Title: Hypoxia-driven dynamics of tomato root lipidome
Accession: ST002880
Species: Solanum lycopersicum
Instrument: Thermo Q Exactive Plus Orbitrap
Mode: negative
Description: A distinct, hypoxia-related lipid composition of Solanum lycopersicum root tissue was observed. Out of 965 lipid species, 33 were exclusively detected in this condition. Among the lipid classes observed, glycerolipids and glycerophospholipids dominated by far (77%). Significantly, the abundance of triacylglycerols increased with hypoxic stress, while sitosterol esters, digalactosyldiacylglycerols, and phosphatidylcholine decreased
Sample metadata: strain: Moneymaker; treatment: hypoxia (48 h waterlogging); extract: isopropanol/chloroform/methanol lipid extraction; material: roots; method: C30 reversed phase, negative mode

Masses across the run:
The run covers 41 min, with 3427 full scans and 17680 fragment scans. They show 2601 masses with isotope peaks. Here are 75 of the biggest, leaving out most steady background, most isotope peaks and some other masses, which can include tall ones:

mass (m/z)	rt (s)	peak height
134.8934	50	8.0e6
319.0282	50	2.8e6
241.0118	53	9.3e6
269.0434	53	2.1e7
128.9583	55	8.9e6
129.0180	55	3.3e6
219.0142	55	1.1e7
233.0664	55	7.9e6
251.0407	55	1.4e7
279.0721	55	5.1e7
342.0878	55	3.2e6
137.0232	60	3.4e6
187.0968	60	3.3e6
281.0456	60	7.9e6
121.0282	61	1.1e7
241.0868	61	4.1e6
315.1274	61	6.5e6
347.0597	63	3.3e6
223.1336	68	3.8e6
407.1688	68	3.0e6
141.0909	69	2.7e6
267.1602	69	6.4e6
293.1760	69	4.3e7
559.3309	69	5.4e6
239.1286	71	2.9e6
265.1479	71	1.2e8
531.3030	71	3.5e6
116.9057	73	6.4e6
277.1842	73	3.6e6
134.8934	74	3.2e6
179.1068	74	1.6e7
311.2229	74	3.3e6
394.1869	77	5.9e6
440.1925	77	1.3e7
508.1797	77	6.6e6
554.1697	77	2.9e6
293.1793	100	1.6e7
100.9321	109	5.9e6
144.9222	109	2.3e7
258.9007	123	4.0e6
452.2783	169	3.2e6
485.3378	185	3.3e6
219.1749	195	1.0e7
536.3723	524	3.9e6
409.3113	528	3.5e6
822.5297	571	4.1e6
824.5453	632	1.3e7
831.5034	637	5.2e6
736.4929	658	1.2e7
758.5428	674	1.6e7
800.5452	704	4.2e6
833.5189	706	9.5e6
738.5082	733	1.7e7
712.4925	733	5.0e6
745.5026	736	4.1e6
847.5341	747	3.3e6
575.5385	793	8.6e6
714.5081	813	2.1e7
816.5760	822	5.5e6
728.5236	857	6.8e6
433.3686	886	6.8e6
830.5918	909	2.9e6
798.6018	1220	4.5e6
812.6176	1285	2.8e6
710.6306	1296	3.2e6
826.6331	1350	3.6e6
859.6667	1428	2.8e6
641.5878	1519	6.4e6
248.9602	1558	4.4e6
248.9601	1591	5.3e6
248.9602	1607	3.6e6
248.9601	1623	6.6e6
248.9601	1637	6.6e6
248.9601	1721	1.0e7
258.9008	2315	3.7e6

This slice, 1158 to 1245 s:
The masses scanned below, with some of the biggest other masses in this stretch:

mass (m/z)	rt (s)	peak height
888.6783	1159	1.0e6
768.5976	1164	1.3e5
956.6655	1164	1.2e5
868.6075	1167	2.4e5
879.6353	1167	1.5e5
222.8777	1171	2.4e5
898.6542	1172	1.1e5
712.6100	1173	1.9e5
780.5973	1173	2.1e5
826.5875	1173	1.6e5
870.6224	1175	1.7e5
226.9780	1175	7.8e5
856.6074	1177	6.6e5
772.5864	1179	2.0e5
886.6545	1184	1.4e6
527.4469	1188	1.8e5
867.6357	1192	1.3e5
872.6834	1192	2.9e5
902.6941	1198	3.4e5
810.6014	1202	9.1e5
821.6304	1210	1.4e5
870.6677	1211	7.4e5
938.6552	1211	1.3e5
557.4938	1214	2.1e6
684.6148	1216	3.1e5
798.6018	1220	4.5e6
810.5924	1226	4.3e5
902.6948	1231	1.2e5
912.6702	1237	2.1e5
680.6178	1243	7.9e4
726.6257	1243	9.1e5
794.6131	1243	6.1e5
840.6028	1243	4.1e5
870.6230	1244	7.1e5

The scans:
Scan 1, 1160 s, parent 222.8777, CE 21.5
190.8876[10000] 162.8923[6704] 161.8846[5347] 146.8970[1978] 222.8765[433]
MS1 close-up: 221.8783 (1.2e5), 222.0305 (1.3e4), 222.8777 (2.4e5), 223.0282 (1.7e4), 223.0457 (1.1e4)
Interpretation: Reads as inorganic or metal-containing ion.

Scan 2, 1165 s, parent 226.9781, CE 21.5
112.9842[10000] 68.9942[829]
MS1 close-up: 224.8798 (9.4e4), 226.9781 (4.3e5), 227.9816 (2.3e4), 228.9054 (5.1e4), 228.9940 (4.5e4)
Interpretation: Reads as inorganic or metal-containing ion.

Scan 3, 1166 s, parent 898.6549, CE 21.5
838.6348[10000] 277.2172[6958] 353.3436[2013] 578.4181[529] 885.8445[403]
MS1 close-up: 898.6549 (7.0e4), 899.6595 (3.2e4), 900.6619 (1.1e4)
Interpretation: phosphatidylcholine; PC 18:3_23:0; C49H92NO8P; [M+HCOO]-. Double-bond positions are not determined.
Fragment ions: 838.6348 C48H89NO8P- loss of C2H4O2; 578.4181 C30H61NO7P-; 277.2172 C18H29O2-

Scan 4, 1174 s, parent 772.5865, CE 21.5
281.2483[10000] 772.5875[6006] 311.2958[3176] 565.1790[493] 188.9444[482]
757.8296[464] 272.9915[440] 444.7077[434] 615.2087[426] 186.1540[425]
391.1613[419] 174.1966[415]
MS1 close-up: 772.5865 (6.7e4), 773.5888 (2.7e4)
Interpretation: Lipid PE 38:1 (C43H84NO8P, [M-H]-); chains and positions are not fixed.
Fragment ions: 772.5875 precursor; 311.2958 C20H39O2-; 281.2483 C18H33O2-

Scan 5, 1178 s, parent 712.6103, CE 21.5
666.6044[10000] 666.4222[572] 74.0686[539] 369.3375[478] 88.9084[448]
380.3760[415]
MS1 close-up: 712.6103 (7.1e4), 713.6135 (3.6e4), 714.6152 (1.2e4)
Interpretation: The ion is C42H82NO7-. Likely class: Sphingolipids.
Fragment ions: 666.6044 C41H80NO5- loss of CH2O2; 369.3375 C23H45O3-

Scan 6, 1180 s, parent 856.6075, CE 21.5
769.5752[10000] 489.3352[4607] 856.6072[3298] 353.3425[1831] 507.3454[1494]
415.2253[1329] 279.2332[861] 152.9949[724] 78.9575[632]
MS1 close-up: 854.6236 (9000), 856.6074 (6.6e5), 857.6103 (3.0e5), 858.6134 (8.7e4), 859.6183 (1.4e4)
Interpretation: The ion is C47H87NO10P-. Likely class: Glycerophospholipids.
Fragment ions: 856.6072 precursor; 769.5752 C44H82O8P- loss of C3H5NO2; 507.3454 C26H52O7P-; 489.3352 C26H50O6P-; 415.2253 C21H36O6P-; 353.3425 C23H45O2-; 279.2332 C18H31O2-; 152.9949 C3H6O5P-

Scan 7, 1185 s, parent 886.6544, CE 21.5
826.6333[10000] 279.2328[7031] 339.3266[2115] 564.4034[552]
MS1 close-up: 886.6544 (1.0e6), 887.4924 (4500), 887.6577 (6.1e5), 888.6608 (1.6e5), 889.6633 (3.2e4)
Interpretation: phosphatidylcholine; PC 18:2_22:0; C48H92NO8P; [M+HCOO]-. Chain lengths come from the fragments; sn-positions and double-bond positions are open.
Fragment ions: 826.6333 C47H89NO8P- loss of C2H4O2; 564.4034 C29H59NO7P-; 339.3266 C22H43O2-; 279.2328 C18H31O2-

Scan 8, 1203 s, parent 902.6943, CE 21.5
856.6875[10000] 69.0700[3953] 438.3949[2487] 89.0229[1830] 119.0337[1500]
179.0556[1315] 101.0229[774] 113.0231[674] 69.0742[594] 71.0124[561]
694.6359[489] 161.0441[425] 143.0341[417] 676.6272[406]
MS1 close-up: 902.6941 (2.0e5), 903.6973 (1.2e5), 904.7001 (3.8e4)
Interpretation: The ion is C50H96NO12-. Likely class: Sphingolipids.
Fragment ions: 856.6875 C49H94NO10- loss of CH2O2; 694.6359 C43H84NO5-; 438.3949 C27H52NO3-; 179.0556 C6H11O6-; 143.0341 C6H7O4-; 69.0700 C5H9-

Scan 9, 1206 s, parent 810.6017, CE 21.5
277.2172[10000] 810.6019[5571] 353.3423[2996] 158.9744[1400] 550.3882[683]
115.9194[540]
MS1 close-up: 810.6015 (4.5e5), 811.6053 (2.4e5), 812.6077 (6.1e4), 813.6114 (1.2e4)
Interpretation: phosphatidylethanolamine; PE 18:3_23:0; C46H86NO8P; [M-H]-.
Fragment ions: 810.6019 precursor; 550.3882 C28H57NO7P-; 353.3423 C23H45O2-; 277.2172 C18H29O2-

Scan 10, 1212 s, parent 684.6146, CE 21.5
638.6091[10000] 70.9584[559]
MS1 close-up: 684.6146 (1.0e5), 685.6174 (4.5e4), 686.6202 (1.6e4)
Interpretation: The ion is C41H82NO6-. Likely class: Sphingolipids.
Fragment ions: 638.6091 C40H80NO4- loss of CH2O2

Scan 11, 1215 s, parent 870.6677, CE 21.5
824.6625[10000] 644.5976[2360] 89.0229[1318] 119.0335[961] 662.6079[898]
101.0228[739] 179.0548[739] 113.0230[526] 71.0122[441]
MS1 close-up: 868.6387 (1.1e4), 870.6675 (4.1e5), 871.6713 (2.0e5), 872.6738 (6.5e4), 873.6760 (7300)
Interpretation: The ion is C49H92NO11-. Likely class: Sphingolipids.
Fragment ions: 824.6625 C48H90NO9- loss of CH2O2; 662.6079 C42H80NO4-; 644.5976 C42H78NO3-

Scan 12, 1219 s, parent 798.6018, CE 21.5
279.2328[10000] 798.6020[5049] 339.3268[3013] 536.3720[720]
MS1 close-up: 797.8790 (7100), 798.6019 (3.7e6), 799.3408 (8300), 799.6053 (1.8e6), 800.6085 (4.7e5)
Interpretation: [M-H]- of PE 18:2_22:0, C45H86NO8P (rule-based lipid annotation).
Fragment ions: 798.6020 precursor; 536.3720 C27H55NO7P-; 339.3268 C22H43O2-; 279.2328 C18H31O2-

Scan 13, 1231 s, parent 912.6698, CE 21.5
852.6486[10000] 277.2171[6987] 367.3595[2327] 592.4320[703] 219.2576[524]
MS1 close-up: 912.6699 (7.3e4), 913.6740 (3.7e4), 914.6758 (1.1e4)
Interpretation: Level 3: PC 18:3_24:0 | C50H94NO8P | [M+HCOO]-.
Fragment ions: 852.6486 C49H91NO8P- loss of C2H4O2; 277.2171 C18H29O2-

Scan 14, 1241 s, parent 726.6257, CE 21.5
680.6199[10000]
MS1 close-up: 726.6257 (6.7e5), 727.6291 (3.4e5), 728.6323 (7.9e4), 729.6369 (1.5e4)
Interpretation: The ion is C43H84NO7-. Likely class: Sphingolipids.
Fragment ions: 680.6199 C42H82NO5- loss of CH2O2

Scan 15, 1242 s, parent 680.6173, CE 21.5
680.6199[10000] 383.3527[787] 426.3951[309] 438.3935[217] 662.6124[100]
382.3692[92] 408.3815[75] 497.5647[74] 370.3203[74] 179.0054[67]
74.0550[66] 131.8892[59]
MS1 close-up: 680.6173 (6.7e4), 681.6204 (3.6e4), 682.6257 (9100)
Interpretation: Elutes with scan 14, and together they fit one molecule, C42H83NO5, as [M+HCOO]- there and [M-H]- here. That would make the ion C42H82NO5-.
Fragment ions: 680.6199 precursor; 426.3951 C26H52NO3-; 383.3527 C24H47O3-; 382.3692 C24H48NO2-

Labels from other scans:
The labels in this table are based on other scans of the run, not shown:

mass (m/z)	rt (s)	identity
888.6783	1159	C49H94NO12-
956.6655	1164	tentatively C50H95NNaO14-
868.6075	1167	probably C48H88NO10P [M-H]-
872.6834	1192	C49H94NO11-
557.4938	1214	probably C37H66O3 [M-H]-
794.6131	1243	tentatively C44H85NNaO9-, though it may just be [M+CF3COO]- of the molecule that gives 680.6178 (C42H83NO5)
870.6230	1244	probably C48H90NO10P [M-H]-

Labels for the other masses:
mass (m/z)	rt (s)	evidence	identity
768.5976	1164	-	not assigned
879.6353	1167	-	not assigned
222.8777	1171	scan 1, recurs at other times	probably an inorganic or metal-containing ion (perhaps background, or a peak's tail)
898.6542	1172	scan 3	PC 18:3_23:0, C49H92NO8P [M+HCOO]-
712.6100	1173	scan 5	C42H82NO7-
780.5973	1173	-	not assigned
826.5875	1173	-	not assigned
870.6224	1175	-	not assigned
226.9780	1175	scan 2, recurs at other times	probably an inorganic or metal-containing ion (perhaps background, or a peak's tail)
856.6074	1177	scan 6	C47H87NO10P-
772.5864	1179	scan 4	PE 38:1, C43H84NO8P [M-H]-
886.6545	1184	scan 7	PC 18:2_22:0, C48H92NO8P [M+HCOO]-
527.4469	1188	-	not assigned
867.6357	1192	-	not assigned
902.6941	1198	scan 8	C50H96NO12-
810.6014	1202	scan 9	PE 18:3_23:0, C46H86NO8P [M-H]-
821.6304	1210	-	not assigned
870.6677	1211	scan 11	C49H92NO11-
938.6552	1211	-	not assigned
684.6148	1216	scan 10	C41H82NO6-
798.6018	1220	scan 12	PE 18:2_22:0, C45H86NO8P [M-H]-
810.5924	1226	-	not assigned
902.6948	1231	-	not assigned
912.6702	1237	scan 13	PC 18:3_24:0, C50H94NO8P [M+HCOO]-
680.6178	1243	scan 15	probably C42H83NO5 [M-H]-
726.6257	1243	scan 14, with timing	probably [M+HCOO]- of the molecule that gives 680.6178 (C42H83NO5)
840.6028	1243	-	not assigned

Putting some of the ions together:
- At 1243 s, 2 masses probably come from one molecule, C42H83NO5: 680.6178 [M-H]- and 726.6257 [M+HCOO]-.